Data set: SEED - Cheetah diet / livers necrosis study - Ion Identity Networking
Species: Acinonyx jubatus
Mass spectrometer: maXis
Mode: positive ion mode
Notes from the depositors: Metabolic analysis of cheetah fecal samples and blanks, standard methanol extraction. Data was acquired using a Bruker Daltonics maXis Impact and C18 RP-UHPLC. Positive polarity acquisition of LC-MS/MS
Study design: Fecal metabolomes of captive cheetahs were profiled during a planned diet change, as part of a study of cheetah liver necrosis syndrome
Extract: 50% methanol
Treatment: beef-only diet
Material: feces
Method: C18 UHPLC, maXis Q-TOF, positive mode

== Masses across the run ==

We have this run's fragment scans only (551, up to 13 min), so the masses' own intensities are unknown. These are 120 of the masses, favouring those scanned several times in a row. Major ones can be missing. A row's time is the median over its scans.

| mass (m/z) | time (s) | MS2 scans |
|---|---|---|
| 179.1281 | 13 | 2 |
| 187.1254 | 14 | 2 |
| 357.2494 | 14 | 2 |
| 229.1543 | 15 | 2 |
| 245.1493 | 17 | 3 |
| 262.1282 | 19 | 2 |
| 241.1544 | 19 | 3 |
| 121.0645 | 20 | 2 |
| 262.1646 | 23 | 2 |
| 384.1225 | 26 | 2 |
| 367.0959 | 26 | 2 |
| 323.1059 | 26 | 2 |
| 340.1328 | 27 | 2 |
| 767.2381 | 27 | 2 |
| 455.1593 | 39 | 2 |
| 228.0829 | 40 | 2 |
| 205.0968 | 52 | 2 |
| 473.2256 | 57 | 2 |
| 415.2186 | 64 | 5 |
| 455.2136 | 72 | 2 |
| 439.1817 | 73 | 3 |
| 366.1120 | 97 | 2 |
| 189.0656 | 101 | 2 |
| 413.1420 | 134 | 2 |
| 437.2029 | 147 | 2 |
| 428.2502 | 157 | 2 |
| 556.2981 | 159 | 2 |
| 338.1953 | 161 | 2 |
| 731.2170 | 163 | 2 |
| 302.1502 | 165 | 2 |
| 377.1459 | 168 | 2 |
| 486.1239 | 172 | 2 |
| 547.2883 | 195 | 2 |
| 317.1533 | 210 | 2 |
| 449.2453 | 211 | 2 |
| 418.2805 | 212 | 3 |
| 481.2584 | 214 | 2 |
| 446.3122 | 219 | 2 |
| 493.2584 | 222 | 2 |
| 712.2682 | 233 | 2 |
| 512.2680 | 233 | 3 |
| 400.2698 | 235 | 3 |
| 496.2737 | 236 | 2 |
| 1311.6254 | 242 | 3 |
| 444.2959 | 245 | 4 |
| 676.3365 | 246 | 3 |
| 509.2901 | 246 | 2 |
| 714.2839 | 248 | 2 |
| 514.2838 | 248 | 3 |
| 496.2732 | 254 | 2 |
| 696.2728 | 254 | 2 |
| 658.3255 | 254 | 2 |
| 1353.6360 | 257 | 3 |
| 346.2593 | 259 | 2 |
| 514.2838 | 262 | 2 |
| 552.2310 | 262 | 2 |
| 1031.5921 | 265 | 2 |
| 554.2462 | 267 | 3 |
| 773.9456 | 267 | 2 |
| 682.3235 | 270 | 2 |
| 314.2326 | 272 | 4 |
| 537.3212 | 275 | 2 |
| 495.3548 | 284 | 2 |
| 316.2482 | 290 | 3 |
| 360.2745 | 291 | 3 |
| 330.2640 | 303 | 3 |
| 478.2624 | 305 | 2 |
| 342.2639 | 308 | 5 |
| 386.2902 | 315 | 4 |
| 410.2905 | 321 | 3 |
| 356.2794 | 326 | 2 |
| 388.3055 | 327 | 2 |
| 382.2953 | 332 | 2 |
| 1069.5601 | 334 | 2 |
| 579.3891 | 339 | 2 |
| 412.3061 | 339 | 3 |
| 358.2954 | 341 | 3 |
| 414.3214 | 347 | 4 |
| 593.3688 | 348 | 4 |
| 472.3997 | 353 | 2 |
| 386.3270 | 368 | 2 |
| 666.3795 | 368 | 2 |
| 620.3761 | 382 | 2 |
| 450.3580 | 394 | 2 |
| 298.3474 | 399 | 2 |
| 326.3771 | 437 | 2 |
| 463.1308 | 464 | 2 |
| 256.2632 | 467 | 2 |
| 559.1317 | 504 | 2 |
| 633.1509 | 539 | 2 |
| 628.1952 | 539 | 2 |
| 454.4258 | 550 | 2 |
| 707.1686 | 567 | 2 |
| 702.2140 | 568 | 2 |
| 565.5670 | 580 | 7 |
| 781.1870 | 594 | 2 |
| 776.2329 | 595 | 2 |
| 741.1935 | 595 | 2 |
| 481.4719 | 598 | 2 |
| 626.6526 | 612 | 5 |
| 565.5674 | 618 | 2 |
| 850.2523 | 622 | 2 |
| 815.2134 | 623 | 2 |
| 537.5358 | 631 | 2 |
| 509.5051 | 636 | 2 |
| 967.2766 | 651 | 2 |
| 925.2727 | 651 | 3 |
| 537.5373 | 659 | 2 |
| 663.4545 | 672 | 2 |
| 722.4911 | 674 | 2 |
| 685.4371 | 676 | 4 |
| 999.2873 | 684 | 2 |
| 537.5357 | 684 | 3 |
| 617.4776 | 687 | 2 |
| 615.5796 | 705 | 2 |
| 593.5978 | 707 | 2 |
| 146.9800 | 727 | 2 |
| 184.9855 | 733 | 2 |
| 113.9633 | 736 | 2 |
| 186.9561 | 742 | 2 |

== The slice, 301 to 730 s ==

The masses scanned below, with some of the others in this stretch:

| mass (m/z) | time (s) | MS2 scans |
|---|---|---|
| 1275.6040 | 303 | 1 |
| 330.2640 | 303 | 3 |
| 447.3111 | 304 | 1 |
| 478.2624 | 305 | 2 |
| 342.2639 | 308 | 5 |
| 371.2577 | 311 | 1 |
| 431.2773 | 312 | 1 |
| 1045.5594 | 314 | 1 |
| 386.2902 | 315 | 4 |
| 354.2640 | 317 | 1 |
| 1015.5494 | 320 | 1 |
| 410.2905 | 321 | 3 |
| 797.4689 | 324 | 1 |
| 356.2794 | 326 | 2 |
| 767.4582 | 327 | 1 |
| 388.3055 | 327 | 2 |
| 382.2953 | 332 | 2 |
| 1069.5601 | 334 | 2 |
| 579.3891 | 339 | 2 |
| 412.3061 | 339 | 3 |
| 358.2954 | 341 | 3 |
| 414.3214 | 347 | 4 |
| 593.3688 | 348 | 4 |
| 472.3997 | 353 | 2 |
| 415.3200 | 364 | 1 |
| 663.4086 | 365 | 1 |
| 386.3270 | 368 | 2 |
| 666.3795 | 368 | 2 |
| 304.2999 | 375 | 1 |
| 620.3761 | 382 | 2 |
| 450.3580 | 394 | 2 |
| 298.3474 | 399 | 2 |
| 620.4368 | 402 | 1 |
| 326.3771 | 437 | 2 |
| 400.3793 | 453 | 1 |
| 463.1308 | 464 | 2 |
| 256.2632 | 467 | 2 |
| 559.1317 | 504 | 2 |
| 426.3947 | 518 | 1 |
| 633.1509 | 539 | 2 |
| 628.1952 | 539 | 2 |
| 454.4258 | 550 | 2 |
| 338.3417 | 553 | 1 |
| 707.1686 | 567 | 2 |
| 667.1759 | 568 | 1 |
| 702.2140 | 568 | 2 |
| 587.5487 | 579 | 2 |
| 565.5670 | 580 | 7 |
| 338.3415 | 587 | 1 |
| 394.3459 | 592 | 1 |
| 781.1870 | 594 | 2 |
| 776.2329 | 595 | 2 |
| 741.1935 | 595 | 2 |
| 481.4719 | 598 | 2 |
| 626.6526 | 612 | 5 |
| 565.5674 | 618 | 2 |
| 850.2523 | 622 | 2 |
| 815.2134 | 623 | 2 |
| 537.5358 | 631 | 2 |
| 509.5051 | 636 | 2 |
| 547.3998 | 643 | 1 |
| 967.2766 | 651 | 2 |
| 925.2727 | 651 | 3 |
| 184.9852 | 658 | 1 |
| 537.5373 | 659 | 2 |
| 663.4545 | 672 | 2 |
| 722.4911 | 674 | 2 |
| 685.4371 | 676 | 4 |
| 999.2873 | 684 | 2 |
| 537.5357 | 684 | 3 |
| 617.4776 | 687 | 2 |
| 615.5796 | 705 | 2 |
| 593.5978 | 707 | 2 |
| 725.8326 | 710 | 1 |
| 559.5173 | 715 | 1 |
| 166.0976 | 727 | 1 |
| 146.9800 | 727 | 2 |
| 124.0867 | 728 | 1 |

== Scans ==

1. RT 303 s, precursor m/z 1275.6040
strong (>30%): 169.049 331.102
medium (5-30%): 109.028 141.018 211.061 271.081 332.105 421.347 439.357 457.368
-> Likely Soyasaponin Af, CC(=O)OCC1OC(OC2C(O)COC(OC3C(O)C(C)(C)CC4C5=CCC6C7(C)CCC(OC8OC(C(=O)O)C(O)C(O)C8OC8OC(CO)C(O)C(O)C8O)C(C)(CO)C7CCC6(C)C5(C)CCC43C)C2O)C(OC(C)=O)C(OC(C)=O)C1OC(C)=O or a close isomer (C61H94O28, [M+H]+). Estimated probability 0.78. Likely class: Organooxygen compounds.
Annotated peaks: 109.028: C6H5O2+; 141.018: C6H5O4+; 169.049: C8H9O4+; 271.081: C12H15O7+; 331.102: C14H19O9+; 421.347: C30H45O+; 439.357: C30H47O2+; 457.368: C30H49O3+

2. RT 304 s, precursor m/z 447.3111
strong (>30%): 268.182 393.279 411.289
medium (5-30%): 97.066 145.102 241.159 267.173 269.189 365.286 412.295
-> [M+H]+ of C27H42O5; best candidate, uncertain: 7alpha,12alpha-dihydroxy-3-oxocholest-4-en-27-oic acid, CC(CCCC(C)C1CCC2C3C(O)CC4=CC(=O)CCC4(C)C3CC(O)C12C)C(=O)O. Estimated probability 0.59. Likely class: Steroids and steroid derivatives.
Ranked candidates for C27H42O5 [M+H]+: 7alpha,12alpha-dihydroxy-3-oxocholest-4-en-27-oic acid, CC(CCCC(C)C1CCC2C3C(O)CC4=CC(=O)CCC4(C)C3CC(O)C12C)C(=O)O (0.59); CC(CCC(=O)C(C)(C)O)C1CCC2C3C(O)CC4=CC(=O)CCC4(C)C3CC(O)C12C (0.05); other (0.36)
Annotated peaks: 241.159: C17H21O+; 268.182: C19H24O+•; 269.189: C19H25O+ (loss of C8H18O4); 393.279: C27H37O2+ (loss of 3 H2O); 411.289: C27H39O3+ (loss of 2 H2O)

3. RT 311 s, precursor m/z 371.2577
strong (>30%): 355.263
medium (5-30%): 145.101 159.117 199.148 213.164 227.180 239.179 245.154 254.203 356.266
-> Ion formula C24H35O3+; adduct and structure open.

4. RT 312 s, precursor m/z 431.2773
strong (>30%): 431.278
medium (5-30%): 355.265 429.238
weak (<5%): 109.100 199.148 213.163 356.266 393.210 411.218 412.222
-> Ion formula C24H40NaO5+; adduct and structure open.

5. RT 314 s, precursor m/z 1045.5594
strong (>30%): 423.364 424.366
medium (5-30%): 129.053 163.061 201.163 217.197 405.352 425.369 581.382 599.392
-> Likely formula C52H84O21 ([M+H]+, ion C52H85O21+). Estimated probability 0.93.
Ranked candidates for C52H84O21 [M+H]+: CC1OC(OC2C(OC3C(OC4CCC5(C)C(CCC6(C)C5CC=C5C7CC(C)(C)CC(OC8OCC(O)C(O)C8O)C7(C)CCC56C)C4(C)CO)OC(C(=O)O)C(O)C3O)OCC(O)C2O)C(O)C(O)C1O (0.18); other (0.82)
Annotated peaks: 163.061: C6H11O5+; 201.163: C15H21+; 405.352: C30H45+; 423.364: C30H47O+; 581.382: C36H53O6+; 599.392: C36H55O7+

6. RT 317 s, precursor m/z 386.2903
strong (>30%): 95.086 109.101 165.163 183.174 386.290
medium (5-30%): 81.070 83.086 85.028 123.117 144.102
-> Likely formula C21H39NO5 ([M+H]+, ion C21H40NO5+). Estimated probability 0.85.
Annotated peaks: 81.070: C6H9+; 83.086: C6H11+; 85.028: C4H5O2+; 95.086: C7H11+; 109.101: C8H13+; 123.117: C9H15+; 144.102: C7H14NO2+; 165.163: C12H21+; 183.174: C12H23O+; 386.290: C21H40NO5+ (precursor)

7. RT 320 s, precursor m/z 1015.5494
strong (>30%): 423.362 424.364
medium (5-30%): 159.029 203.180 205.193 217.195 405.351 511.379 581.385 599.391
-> Likely formula C51H82O20 ([M+H]+, ion C51H83O20+). Estimated probability 0.89.
Annotated peaks: 159.029: C6H7O5+; 203.180: C15H23+; 217.195: C16H25+; 405.351: C30H45+; 423.362: C30H47O+; 511.379: C33H51O4+; 581.385: C36H53O6+; 599.391: C36H55O7+

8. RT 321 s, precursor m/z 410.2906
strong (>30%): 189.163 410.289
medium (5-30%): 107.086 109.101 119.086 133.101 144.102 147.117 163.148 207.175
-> Likely formula C23H39NO5 ([M+H]+, ion C23H40NO5+). Estimated probability 0.79.
Annotated peaks: 107.086: C8H11+; 109.101: C8H13+; 119.086: C9H11+; 133.101: C10H13+; 144.102: C7H14NO2+; 147.117: C11H15+; 163.148: C12H19+; 189.163: C14H21+; 207.175: C14H23O+; 410.289: C23H40NO5+ (precursor)

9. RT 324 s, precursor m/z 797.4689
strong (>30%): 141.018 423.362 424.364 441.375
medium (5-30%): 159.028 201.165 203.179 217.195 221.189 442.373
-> Tentatively Soyasaponin III, CC1(C)CC(O)C2(C)CCC3(C)C(=CCC4C5(C)CCC(OC6OC(C(=O)O)C(O)C(O)C6OC6OC(CO)C(O)C(O)C6O)C(C)(CO)C5CCC43C)C2C1 or a related isomer (C42H68O14, [M+H]+). Estimated probability 0.68. Likely class: Prenol lipids.
Annotated peaks: 141.018: C6H5O4+; 159.028: C6H7O5+; 203.179: C15H23+; 217.195: C16H25+; 221.189: C15H25O+; 423.362: C30H47O+

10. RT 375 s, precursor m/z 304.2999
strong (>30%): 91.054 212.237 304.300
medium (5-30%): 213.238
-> Ion formula C21H38N+; adduct and structure open. Estimated probability 1.00. Likely class: Benzene and substituted derivatives.
Annotated peaks: 91.054: C7H7+; 212.237: C14H30N+ (loss of C7H8); 304.300: C21H38N+ (precursor)

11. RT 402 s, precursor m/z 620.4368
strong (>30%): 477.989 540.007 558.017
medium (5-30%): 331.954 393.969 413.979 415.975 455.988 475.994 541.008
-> Best ion formula, uncertain: C32H62NO10+. The call may need more than this one scan. Much of the strong signal is not assigned to this ion.

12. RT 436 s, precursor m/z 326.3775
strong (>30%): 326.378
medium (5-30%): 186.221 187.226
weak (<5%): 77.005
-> Likely Didecyl-dimethylammonium, CCCCCCCCCC[N+](C)(C)CCCCCCCCCC or a close isomer (C22H48N, [M]+). Estimated probability 0.85. Likely class: Organonitrogen compounds.
Annotated peaks: 186.221: C12H28N+ (loss of C10H20); 326.378: C22H48N+ (precursor)

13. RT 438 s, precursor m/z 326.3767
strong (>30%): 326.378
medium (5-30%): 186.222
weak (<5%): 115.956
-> Tentatively Didecyl-dimethylammonium, CCCCCCCCCC[N+](C)(C)CCCCCCCCCC or a related isomer (C22H48N, [M]+). Estimated probability 0.66. Likely class: Organonitrogen compounds. This scan alone may not settle the call.
Ranked candidates for C22H48N [M]+: Didecyl-dimethylammonium, CCCCCCCCCC[N+](C)(C)CCCCCCCCCC (0.47); other (0.53)
Annotated peaks: 186.222: C12H28N+ (loss of C10H20); 326.378: C22H48N+ (precursor)

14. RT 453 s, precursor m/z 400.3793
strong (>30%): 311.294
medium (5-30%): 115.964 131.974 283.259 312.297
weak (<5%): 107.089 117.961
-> Ion formula C24H50NO3+; adduct and structure open. This scan alone may not settle the call. Estimated probability 0.97.
Annotated peaks: 311.294: C20H39O2+ (loss of C4H11NO)

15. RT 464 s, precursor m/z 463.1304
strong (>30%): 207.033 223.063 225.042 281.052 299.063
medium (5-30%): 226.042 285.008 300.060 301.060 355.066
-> Unknown.

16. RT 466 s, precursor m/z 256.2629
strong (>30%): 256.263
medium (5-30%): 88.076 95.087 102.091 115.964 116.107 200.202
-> Likely Palmitamide, CCCCCCCCCCCCCCCC(N)=O or a close isomer (C16H33NO, [M+H]+). Estimated probability 0.73. Likely class: Fatty Acyls.
Annotated peaks: 88.076: C4H10NO+ (loss of C12H24); 102.091: C5H12NO+ (loss of C11H22); 116.107: C6H14NO+ (loss of C10H20); 200.202: C12H26NO+ (loss of C4H8); 256.263: C16H34NO+ (precursor)

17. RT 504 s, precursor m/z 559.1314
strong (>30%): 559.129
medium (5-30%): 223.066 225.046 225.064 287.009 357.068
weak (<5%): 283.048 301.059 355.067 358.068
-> Likely siloxane background ion. This scan alone may not settle the call. Estimated probability 0.93.

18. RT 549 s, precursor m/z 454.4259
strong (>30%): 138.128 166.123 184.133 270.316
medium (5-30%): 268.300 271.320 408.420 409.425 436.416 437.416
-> Tentatively 10-(octadecylamino)-10-oxodecanoic acid, CCCCCCCCCCCCCCCCCCNC(=O)CCCCCCCCC(=O)O or a related isomer (C28H55NO3, [M+H]+). Estimated probability 0.69. Likely class: Fatty Acyls.
Annotated peaks: 138.128: C9H16N+; 166.123: C10H16NO+; 184.133: C10H18NO2+; 268.300: C18H38N+ (loss of C10H18O3); 270.316: C18H40N+ (loss of C10H16O3); 408.420: C27H54NO+ (loss of CH2O2); 436.416: C28H54NO2+ (loss of H2O)

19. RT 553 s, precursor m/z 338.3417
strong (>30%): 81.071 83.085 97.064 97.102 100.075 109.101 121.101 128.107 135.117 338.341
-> Likely formula C22H43NO ([M+H]+, ion C22H44NO+). Estimated probability 0.96. Likely class: Fatty Acyls.
Annotated peaks: 81.071: C6H9+; 83.085: C6H11+; 97.064: C6H9O+; 97.102: C7H13+; 100.075: C5H10NO+; 109.101: C8H13+; 121.101: C9H13+; 128.107: C7H14NO+; 135.117: C10H15+; 338.341: C22H44NO+ (precursor)

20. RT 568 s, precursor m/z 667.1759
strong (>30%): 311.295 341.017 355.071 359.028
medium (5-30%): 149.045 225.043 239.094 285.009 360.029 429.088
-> Likely siloxane background ion. Estimated probability 0.95.

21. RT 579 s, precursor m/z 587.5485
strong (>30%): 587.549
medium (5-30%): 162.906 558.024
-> Ion formula C36H72N2NaO2+; adduct and structure open. This ion alone may not settle the call.

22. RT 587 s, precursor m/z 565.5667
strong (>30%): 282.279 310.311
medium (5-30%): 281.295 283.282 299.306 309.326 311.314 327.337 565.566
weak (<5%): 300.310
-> Likely N-[2-(hexadecanoylamino)ethyl]octadecanamide, CCCCCCCCCCCCCCCCCC(=O)NCCNC(=O)CCCCCCCCCCCCCCC or a close isomer (C36H72N2O2, [M+H]+). Estimated probability 0.73. Likely class: Fatty Acyls.
Annotated peaks: 281.295: C18H37N2+; 282.279: C18H36NO+; 299.306: C18H39N2O+; 309.326: C20H41N2+; 310.311: C20H40NO+; 327.337: C20H43N2O+; 565.566: C36H73N2O2+ (precursor)

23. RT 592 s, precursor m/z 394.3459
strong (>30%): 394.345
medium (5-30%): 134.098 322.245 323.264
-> Ion formula C28H44N+; adduct and structure open. This scan alone may not settle the call.

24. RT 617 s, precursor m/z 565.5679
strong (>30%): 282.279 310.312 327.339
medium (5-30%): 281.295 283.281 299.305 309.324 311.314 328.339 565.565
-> Best ion formula, uncertain: C36H73N2O2+. The call may need more than this one scan.

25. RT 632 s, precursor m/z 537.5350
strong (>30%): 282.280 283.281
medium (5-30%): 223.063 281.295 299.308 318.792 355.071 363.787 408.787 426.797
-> Tentatively N-[2-(hexadecanoylamino)ethyl]hexadecanamide, CCCCCCCCCCCCCCCC(=O)NCCNC(=O)CCCCCCCCCCCCCCC or a related isomer (C34H68N2O2, [M+H]+).

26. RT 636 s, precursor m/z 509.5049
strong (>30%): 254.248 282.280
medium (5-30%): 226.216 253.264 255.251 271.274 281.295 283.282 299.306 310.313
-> Likely N-[2-(tetradecanoylamino)ethyl]hexadecanamide, CCCCCCCCCCCCCCCC(=O)NCCNC(=O)CCCCCCCCCCCCC or a close isomer (C32H64N2O2, [M+H]+). This scan alone may not settle the call. Estimated probability 0.73.
Annotated peaks: 226.216: C14H28NO+; 253.264: C16H33N2+; 254.248: C16H32NO+; 271.274: C16H35N2O+; 281.295: C18H37N2+; 299.306: C18H39N2O+

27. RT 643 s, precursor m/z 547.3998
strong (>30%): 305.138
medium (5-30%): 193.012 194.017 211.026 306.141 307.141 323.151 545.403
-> Likely formula C33H54O6 ([M+H]+, ion C33H55O6+). Estimated probability 0.99. Likely class: Benzene and substituted derivatives.
Ranked candidates for C33H54O6 [M+H]+: Tris(2-ethylhexyl)trimellitate, CCCCC(CC)COC(=O)c1ccc(C(=O)OCC(CC)CCCC)c(C(=O)OCC(CC)CCCC)c1 (0.27); trioctyl benzene-1,2,4-tricarboxylate, CCCCCCCCOC(=O)c1ccc(C(=O)OCCCCCCCC)c(C(=O)OCCCCCCCC)c1 (0.19); tris(6-methylheptyl) benzene-1,2,4-tricarboxylate, CC(C)CCCCCOC(=O)c1ccc(C(=O)OCCCCCC(C)C)c(C(=O)OCCCCCC(C)C)c1 (0.05); trioctan-2-yl benzene-1,2,4-tricarboxylate, CCCCCCC(C)OC(=O)c1ccc(C(=O)OC(C)CCCCCC)c(C(=O)OC(C)CCCCCC)c1 (0.04); other (0.45)
Annotated peaks: 193.012: C9H5O5+; 305.138: C17H21O5+

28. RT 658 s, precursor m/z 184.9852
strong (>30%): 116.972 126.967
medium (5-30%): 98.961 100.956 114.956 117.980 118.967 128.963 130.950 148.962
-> Likely inorganic or metal-containing ion. Estimated probability 0.80.

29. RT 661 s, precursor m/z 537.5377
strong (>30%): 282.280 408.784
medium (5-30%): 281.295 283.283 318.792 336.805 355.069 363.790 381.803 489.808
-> Best ion formula, uncertain: C34H69N2O2+. This scan alone may not settle the call. Much of the strong signal is not assigned to this ion.

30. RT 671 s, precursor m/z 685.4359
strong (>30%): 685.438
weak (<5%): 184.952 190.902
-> Ion formula C42H63NaO4P+; adduct and structure open. This ion alone may not settle the call.

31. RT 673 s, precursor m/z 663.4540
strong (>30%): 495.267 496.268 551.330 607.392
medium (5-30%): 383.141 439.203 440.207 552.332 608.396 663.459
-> Putatively Tris(2,4-di-tert-butylphenyl)phosphate (C42H63O4P, [M+H]+): CC(C)(C)c1ccc(OP(=O)(Oc2ccc(C(C)(C)C)cc2C(C)(C)C)Oc2ccc(C(C)(C)C)cc2C(C)(C)C)c(C(C)(C)C)c1. Compound class: Organic acids and derivatives / Organic phosphoric acids and derivatives.
Annotated peaks: 383.141: C22H24O4P+; 439.203: C26H32O4P+; 495.267: C30H40O4P+ (loss of C12H24); 551.330: C34H48O4P+ (loss of C8H16); 607.392: C38H56O4P+ (loss of C4H8); 663.459: C42H64O4P+ (precursor)

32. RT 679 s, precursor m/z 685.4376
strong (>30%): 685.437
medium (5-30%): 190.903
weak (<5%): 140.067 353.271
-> Comes out with scan 31, and the two masses fit one molecule, C42H63O4P, as [M+H]+ there and [M+Na]+ here. The ion is then C42H63NaO4P+.

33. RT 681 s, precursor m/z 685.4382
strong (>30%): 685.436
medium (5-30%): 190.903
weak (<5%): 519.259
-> Elutes with scan 31, and together they fit one molecule, C42H63O4P, as [M+H]+ there and [M+Na]+ here. The ion is then C42H63NaO4P+.

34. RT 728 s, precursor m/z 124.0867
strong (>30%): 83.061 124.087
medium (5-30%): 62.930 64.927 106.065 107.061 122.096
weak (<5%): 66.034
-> Ion formula C6H10N3+; adduct and structure open. Estimated probability 1.00. Likely class: Diazines.
Annotated peaks: 66.034: C4H4N+ (loss of C2H6N2); 83.061: C4H7N2+ (loss of C2H3N); 107.061: C6H7N2+ (loss of NH3); 124.087: C6H10N3+ (precursor)

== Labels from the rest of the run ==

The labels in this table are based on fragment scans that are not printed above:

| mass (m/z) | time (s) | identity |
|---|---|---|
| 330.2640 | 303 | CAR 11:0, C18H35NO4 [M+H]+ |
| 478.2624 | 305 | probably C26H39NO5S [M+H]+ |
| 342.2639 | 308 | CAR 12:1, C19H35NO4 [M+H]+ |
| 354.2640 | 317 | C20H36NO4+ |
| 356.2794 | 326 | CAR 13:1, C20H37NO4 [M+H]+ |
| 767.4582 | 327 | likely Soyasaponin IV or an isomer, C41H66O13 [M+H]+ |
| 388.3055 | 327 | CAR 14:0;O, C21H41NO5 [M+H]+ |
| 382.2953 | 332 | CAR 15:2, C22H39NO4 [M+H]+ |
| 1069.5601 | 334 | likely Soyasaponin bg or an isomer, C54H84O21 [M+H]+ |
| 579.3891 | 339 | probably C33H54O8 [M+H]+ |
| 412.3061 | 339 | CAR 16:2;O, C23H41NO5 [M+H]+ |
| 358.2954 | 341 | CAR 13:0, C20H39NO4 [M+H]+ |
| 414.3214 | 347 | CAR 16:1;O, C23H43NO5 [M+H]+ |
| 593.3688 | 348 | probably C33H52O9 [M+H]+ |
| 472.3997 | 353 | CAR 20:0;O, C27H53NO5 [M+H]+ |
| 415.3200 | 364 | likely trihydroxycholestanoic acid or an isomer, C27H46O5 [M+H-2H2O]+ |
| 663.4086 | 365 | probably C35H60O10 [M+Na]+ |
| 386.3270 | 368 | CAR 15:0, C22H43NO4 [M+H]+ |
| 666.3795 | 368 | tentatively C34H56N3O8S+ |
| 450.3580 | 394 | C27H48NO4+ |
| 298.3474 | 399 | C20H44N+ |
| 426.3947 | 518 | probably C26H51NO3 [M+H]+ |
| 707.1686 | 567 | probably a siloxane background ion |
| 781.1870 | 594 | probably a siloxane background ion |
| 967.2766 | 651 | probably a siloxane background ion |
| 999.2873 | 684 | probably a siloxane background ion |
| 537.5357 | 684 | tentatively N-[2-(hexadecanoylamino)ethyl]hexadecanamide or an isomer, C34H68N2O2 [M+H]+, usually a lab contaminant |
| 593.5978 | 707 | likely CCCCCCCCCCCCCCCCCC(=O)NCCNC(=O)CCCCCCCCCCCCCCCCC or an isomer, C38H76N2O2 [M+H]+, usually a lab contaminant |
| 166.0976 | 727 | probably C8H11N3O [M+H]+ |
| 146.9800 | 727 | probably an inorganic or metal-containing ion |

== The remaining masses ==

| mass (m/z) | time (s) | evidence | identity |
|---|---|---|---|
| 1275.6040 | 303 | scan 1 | likely Soyasaponin Af or an isomer, C61H94O28 [M+H]+ |
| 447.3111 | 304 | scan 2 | tentatively 7alpha,12alpha-dihydroxy-3-oxocholest-4-en-27-oic acid, C27H42O5 [M+H]+ |
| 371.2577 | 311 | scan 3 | probably C24H35O3+ |
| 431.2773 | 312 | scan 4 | probably C24H40NaO5+ |
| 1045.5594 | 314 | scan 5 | probably C52H84O21 [M+H]+ |
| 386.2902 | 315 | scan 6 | probably C21H39NO5 [M+H]+ |
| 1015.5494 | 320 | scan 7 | probably C51H82O20 [M+H]+ |
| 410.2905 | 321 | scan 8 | probably C23H39NO5 [M+H]+ |
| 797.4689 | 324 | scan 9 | tentatively Soyasaponin III or an isomer, C42H68O14 [M+H]+ |
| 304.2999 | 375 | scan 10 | C21H38N+ |
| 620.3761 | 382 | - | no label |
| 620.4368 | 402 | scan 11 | tentatively C32H62NO10+ (the spectrum may be mixed) |
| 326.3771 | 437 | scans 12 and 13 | likely Didecyl-dimethylammonium or an isomer, C22H48N [M]+, usually a lab contaminant |
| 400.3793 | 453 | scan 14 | probably C24H50NO3+ |
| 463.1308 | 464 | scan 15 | no label |
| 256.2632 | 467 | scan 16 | likely Palmitamide or an isomer, C16H33NO [M+H]+, usually a lab contaminant |
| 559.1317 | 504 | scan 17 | probably a siloxane background ion |
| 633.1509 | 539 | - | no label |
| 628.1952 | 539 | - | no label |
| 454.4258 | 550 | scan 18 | tentatively 10-(octadecylamino)-10-oxodecanoic acid or an isomer, C28H55NO3 [M+H]+, usually a lab contaminant |
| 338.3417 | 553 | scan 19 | probably C22H43NO [M+H]+ |
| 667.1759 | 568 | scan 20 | probably a siloxane background ion |
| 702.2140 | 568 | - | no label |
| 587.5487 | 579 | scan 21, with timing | probably [M+Na]+ of the molecule that gives 565.5670 (likely N-[2-(hexadecanoylamino)ethyl]octadecanamide or an isomer), usually a lab contaminant |
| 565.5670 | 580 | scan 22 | likely N-[2-(hexadecanoylamino)ethyl]octadecanamide or an isomer, C36H72N2O2 [M+H]+, usually a lab contaminant |
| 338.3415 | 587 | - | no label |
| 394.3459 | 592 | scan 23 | probably C28H44N+ |
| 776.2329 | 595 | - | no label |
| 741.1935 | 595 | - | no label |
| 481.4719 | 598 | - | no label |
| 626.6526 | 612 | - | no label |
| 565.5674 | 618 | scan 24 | tentatively C36H73N2O2+ |
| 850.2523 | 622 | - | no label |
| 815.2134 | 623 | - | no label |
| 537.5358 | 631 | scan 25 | tentatively N-[2-(hexadecanoylamino)ethyl]hexadecanamide or an isomer, C34H68N2O2 [M+H]+, usually a lab contaminant |
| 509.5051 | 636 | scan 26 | likely N-[2-(tetradecanoylamino)ethyl]hexadecanamide or an isomer, C32H64N2O2 [M+H]+, usually a lab contaminant |
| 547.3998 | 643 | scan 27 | probably C33H54O6 [M+H]+ |
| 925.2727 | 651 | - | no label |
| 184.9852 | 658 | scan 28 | probably an inorganic or metal-containing ion |
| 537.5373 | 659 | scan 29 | tentatively C34H69N2O2+ (the spectrum may be mixed) |
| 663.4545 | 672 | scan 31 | putatively Tris(2,4-di-tert-butylphenyl)phosphate, C42H63O4P [M+H]+, usually a lab contaminant |
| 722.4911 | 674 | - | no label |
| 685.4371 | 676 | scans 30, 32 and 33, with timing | probably [M+Na]+ of the molecule that gives 663.4545 (putatively Tris(2,4-di-tert-butylphenyl)phosphate), usually a lab contaminant |
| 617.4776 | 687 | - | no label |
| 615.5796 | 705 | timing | probably [M+Na]+ of the molecule that gives 593.5978 (C38H76N2O2), usually a lab contaminant |
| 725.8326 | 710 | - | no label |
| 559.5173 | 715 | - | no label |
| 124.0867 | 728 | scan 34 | C6H10N3+ |

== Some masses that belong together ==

- At 580 s, 2 masses probably come from one molecule, likely N-[2-(hexadecanoylamino)ethyl]octadecanamide or an isomer (C36H72N2O2), usually a lab contaminant: 565.5670 [M+H]+ and 587.5487 [M+Na]+.
- At 672 s, 2 masses probably come from one molecule, putatively Tris(2,4-di-tert-butylphenyl)phosphate (C42H63O4P), usually a lab contaminant: 663.4545 [M+H]+ and 685.4371 [M+Na]+.
- At 707 s, 2 masses probably come from one molecule, likely CCCCCCCCCCCCCCCCCC(=O)NCCNC(=O)CCCCCCCCCCCCCCCCC or an isomer (C38H76N2O2), usually a lab contaminant: 593.5978 [M+H]+ and 615.5796 [M+Na]+.